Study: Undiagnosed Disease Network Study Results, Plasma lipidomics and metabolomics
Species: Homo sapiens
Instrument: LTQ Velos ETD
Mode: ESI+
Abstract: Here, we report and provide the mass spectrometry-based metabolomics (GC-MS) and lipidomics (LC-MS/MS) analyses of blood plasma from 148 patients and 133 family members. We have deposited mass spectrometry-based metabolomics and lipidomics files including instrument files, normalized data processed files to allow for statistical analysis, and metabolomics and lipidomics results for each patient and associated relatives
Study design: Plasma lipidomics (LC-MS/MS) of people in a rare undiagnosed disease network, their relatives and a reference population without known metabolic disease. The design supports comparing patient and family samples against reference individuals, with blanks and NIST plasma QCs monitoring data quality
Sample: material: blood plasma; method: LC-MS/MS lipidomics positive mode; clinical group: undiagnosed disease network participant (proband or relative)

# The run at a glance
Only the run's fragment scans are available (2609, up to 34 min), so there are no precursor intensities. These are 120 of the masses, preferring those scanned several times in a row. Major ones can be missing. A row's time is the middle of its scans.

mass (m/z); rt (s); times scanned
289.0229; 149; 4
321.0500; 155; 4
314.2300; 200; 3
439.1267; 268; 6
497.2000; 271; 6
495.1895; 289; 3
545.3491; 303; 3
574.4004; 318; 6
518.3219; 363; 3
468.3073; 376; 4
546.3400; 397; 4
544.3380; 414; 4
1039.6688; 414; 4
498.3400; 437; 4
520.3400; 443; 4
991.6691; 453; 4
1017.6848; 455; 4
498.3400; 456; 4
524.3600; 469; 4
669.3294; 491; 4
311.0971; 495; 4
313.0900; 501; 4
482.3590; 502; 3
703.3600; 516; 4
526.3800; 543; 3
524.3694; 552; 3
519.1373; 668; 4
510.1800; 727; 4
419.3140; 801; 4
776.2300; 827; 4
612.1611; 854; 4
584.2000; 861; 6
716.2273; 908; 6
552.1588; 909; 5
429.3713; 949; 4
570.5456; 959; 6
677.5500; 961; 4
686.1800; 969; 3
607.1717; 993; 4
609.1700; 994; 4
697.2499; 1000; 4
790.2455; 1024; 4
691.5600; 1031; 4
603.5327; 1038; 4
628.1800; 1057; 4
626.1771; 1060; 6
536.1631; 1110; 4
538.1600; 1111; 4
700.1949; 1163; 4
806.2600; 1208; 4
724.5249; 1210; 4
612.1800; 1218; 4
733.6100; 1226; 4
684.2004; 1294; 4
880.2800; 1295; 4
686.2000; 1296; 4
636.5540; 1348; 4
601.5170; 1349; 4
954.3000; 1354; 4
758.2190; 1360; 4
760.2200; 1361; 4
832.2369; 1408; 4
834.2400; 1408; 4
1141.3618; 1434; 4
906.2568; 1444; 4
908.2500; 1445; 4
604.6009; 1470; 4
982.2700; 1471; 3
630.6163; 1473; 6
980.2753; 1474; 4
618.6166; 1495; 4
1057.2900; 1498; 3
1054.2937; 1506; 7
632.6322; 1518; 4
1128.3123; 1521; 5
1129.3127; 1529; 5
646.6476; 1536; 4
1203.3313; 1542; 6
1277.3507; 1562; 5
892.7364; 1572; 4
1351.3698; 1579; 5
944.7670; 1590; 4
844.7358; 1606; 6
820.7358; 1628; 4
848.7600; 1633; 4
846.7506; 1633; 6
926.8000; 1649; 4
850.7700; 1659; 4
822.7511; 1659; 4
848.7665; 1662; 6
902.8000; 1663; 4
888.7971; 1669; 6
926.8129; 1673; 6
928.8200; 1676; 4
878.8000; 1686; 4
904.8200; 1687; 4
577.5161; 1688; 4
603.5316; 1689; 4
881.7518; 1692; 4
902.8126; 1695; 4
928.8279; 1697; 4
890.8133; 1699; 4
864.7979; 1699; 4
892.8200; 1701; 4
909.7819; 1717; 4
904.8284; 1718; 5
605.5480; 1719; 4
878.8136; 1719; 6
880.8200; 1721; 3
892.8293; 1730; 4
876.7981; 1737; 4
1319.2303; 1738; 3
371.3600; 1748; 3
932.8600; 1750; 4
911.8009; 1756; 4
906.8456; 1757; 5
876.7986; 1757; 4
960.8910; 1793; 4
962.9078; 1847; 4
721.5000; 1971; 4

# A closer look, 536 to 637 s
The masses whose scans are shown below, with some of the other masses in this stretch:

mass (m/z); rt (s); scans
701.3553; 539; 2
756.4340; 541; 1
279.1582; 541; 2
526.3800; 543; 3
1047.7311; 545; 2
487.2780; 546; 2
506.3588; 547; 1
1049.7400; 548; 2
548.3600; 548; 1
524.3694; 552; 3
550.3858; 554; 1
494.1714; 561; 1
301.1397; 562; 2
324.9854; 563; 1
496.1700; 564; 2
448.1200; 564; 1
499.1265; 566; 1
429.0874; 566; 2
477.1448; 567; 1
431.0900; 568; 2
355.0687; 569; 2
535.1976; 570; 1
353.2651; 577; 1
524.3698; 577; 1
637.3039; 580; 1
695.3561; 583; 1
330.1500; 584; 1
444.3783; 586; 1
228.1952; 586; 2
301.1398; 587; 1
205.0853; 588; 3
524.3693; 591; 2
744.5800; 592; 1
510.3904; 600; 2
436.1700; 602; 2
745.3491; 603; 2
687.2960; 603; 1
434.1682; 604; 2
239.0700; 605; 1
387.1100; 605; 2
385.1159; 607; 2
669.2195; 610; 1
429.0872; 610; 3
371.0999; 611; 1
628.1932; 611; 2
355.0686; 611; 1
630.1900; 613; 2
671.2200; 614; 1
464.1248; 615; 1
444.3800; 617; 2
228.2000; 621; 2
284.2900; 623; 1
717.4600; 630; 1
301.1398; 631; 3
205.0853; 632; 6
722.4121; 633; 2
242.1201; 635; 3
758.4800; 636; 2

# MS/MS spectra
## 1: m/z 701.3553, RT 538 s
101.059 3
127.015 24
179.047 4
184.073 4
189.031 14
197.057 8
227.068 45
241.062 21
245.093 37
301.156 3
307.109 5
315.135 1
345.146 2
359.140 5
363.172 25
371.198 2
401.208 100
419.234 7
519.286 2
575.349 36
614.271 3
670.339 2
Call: Ion formula probably C35H59O10P2+. (p = 0.56).
Peak assignments: m/z 575.349 C33H52O6P+ (loss of C2H7O4P); m/z 419.234 C24H36O4P+; m/z 401.208 C20H34O6P+; m/z 363.172 C20H28O4P+; m/z 359.140 C20H24O4P+; m/z 307.109 C16H20O4P+; m/z 245.093 C11H18O4P+; m/z 241.062 C11H14O4P+; m/z 227.068 C7H16O6P+; m/z 197.057 C6H14O5P+; m/z 189.031 C7H10O4P+; m/z 127.015 C2H8O4P+

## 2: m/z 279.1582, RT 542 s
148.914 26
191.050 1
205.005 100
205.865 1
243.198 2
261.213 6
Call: Ion formula probably C16H23O4+. Much of the strong signal is not assigned to this ion.

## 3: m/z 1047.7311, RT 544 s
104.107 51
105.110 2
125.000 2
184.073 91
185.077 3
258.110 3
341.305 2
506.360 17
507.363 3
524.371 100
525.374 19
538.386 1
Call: Ion formula C52H109N2O14P2+; adduct and structure open. (p = 0.99). Class: Glycerophospholipids.
Peak assignments: m/z 184.073 C5H15NO4P+; m/z 104.107 C5H14NO+

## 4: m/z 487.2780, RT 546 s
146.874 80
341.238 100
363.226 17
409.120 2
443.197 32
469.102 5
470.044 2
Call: Ion formula probably C23H45NaO7P+. A better scan would help confirm this.

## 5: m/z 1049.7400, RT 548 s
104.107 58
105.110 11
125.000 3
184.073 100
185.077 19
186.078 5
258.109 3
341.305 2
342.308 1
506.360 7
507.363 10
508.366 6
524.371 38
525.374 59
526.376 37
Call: Ion formula probably C52H109N2O14P2+. What was isolated is the M+2 isotope of that ion. (p = 0.89)

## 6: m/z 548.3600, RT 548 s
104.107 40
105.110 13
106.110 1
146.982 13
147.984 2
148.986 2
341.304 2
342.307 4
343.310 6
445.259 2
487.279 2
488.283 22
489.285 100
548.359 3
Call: Ion formula probably C26H54NNaO7P+. What was isolated is the M+2 isotope of that ion.

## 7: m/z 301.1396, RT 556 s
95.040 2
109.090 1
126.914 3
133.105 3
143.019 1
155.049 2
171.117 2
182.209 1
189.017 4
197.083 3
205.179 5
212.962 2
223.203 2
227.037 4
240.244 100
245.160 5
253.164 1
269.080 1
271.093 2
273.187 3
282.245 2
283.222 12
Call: Ion formula C16H22NaO4+; adduct and structure open. This ion alone may not settle the call.

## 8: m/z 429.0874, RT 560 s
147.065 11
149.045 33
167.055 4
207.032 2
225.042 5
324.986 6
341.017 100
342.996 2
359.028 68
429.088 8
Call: Reads as siloxane background ion. (p = 0.95)

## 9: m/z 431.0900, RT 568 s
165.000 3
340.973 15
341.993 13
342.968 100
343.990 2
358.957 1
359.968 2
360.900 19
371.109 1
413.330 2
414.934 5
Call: Reads as inorganic or metal-containing ion. A better scan would help confirm this. (p = 0.76)

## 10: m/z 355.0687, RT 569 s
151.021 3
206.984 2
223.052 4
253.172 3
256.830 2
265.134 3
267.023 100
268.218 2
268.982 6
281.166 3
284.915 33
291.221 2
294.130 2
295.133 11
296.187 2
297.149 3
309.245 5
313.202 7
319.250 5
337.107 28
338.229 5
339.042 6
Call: Reads as siloxane background ion. A better scan would help confirm this. (p = 0.93)

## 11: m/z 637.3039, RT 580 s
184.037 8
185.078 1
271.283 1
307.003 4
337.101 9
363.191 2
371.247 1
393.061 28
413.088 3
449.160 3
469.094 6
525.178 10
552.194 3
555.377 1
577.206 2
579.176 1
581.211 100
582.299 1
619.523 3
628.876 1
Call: Ion formula probably C33H51O8P2+. A better scan would help confirm this.

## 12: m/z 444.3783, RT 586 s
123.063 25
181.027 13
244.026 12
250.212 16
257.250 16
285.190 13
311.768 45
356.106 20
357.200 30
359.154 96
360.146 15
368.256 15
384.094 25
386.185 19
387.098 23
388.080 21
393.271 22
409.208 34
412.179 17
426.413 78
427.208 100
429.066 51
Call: Reads as siloxane background ion. A better scan would help confirm this. (p = 0.93)

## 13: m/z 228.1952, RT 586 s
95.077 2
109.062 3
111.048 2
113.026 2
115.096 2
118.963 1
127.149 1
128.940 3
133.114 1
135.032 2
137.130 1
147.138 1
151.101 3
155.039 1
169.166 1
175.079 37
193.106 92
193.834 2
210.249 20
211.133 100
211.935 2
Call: Ion formula probably C13H26NO2+. A better scan would help confirm this. Much of the strong signal is not assigned to this ion.

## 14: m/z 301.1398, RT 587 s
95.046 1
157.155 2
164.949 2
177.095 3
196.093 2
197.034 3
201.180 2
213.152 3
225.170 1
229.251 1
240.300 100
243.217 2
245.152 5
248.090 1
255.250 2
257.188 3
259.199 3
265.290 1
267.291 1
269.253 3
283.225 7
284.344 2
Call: Ion formula C16H22NaO4+; adduct and structure open. This ion alone may not settle the call.

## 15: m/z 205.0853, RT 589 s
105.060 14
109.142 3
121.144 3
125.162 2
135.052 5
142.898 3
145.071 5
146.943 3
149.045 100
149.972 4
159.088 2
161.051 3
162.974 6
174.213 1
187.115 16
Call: Ion formula probably C12H13O3+. A better scan would help confirm this. Much of the strong signal is not assigned to this ion.

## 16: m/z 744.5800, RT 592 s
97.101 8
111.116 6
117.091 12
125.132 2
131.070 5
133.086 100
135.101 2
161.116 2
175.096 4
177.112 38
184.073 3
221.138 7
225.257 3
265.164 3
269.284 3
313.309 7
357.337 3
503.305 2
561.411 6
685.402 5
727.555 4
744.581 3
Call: [M+NH4]+ of C38H78O12; a weak lead is CCCCCCCCCCCCCCCCOCCOCCOCCOCCOCCOCCOCCOCCOCCOCCOCCO or something close to it. (p = 0.62). Class: Organooxygen compounds.
Peak assignments: m/z 744.581 C38H82NO12+ precursor; m/z 313.309 C20H41O2+; m/z 221.138 C10H21O5+; m/z 177.112 C8H17O4+; m/z 175.096 C8H15O4+; m/z 133.086 C6H13O3+; m/z 131.070 C6H11O3+; m/z 117.091 C6H13O2+; m/z 111.116 C8H15+; m/z 97.101 C7H13+

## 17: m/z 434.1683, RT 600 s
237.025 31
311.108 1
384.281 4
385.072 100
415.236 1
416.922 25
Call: Ion formula probably C22H26F2N3O2S+. A better scan would help confirm this. Much of the strong signal is not assigned to this ion.

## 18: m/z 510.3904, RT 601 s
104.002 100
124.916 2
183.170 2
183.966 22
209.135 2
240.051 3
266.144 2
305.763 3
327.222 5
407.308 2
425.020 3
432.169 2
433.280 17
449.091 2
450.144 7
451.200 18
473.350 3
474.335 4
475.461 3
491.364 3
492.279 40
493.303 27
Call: Ion formula probably C26H57NO6P+.

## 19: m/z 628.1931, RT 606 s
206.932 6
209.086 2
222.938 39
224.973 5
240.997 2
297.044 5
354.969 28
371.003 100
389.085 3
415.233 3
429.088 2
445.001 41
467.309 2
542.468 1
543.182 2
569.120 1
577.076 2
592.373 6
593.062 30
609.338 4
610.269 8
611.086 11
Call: Reads as siloxane background ion. A better scan would help confirm this. (p = 0.93)

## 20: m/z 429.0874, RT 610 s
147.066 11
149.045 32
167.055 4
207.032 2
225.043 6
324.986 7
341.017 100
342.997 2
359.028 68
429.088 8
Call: Reads as siloxane background ion. (p = 0.95)

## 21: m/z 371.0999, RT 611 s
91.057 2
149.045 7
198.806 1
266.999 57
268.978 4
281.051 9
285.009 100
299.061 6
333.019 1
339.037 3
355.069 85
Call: Reads as siloxane background ion. A better scan would help confirm this. (p = 0.93)

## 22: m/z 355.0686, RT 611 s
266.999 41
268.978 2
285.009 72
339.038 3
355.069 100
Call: Reads as siloxane background ion. (p = 0.95)

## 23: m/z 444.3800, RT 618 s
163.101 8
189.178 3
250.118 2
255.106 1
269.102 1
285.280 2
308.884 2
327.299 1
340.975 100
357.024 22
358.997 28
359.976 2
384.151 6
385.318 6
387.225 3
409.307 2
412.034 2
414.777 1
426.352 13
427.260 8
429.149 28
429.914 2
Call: Reads as siloxane background ion. A better scan would help confirm this. (p = 0.93)

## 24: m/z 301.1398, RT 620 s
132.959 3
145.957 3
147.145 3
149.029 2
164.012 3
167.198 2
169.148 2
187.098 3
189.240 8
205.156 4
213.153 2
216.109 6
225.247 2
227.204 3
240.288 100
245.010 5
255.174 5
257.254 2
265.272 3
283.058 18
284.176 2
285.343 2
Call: Ion formula probably C16H22NaO4+. A better scan would help confirm this.

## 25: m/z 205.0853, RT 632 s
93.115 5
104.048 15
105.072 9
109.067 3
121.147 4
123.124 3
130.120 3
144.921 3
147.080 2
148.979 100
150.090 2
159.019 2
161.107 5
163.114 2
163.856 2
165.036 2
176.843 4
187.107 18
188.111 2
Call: Ion formula probably C12H13O3+. A better scan would help confirm this. Much of the strong signal is not assigned to this ion.

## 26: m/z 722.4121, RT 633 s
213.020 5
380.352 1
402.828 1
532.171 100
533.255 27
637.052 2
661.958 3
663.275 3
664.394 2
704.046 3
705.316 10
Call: Ion formula probably C42H57N3NaO6+. A better scan would help confirm this.

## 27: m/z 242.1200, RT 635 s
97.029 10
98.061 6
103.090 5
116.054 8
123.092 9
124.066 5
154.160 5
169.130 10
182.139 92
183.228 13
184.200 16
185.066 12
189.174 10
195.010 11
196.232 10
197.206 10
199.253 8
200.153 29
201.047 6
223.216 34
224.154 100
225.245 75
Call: Ion formula probably C12H20NO2S+. A better scan would help confirm this. Much of the strong signal is not assigned to this ion.

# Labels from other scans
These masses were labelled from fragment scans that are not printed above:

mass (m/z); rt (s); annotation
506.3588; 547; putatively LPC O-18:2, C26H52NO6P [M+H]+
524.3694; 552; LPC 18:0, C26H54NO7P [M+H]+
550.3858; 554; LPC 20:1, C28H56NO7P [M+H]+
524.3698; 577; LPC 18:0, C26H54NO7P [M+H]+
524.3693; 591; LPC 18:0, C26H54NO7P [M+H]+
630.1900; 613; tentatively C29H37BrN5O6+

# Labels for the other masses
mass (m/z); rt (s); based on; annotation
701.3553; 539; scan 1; tentatively C35H59O10P2+
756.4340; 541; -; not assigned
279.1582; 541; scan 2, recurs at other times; tentatively C16H23O4+ (the spectrum may be mixed) (perhaps background, or a peak's tail)
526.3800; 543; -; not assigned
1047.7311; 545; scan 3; C52H109N2O14P2+
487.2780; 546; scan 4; tentatively C23H45NaO7P+
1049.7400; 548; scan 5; perhaps an isotope peak of C52H109N2O14P2+
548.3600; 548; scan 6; perhaps an isotope peak of C26H54NNaO7P+
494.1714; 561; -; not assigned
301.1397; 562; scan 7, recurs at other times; probably C16H22NaO4+ (perhaps background, or a peak's tail)
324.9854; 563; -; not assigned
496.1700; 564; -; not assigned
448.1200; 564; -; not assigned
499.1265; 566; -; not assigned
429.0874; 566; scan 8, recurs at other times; probably a siloxane background ion (perhaps background, or a peak's tail)
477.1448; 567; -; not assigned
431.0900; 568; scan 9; probably an inorganic or metal-containing ion
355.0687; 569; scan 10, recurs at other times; probably a siloxane background ion (perhaps background, or a peak's tail)
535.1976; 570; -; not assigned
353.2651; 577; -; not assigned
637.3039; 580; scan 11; tentatively C33H51O8P2+
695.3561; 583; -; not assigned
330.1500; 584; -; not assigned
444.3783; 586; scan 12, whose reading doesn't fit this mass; not assigned
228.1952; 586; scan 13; tentatively C13H26NO2+ (the spectrum may be mixed)
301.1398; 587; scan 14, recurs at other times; probably C16H22NaO4+ (perhaps background, or a peak's tail)
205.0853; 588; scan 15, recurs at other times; tentatively C12H13O3+ (the spectrum may be mixed) (perhaps background, or a peak's tail)
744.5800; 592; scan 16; tentatively CCCCCCCCCCCCCCCCOCCOCCOCCOCCOCCOCCOCCOCCOCCOCCOCCO or an isomer, C38H78O12 [M+NH4]+, usually a lab contaminant
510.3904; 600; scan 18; tentatively C26H57NO6P+
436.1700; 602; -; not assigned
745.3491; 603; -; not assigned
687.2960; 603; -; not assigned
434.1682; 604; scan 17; tentatively C22H26F2N3O2S+ (the spectrum may be mixed)
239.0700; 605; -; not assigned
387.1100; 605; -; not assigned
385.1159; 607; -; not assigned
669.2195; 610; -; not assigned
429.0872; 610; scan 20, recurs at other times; probably a siloxane background ion (perhaps background, or a peak's tail)
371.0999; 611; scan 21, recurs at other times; probably a siloxane background ion (perhaps background, or a peak's tail)
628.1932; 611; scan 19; probably a siloxane background ion
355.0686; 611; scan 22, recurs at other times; probably a siloxane background ion (perhaps background, or a peak's tail)
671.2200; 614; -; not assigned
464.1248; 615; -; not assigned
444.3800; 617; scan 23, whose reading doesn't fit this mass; not assigned
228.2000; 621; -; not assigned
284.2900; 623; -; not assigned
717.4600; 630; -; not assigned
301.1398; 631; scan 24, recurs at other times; tentatively C16H22NaO4+ (perhaps background, or a peak's tail)
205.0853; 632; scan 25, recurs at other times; tentatively C12H13O3+ (the spectrum may be mixed) (perhaps background, or a peak's tail)
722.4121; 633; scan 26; tentatively C42H57N3NaO6+
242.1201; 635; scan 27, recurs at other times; tentatively C12H20NO2S+ (the spectrum may be mixed) (perhaps background, or a peak's tail)
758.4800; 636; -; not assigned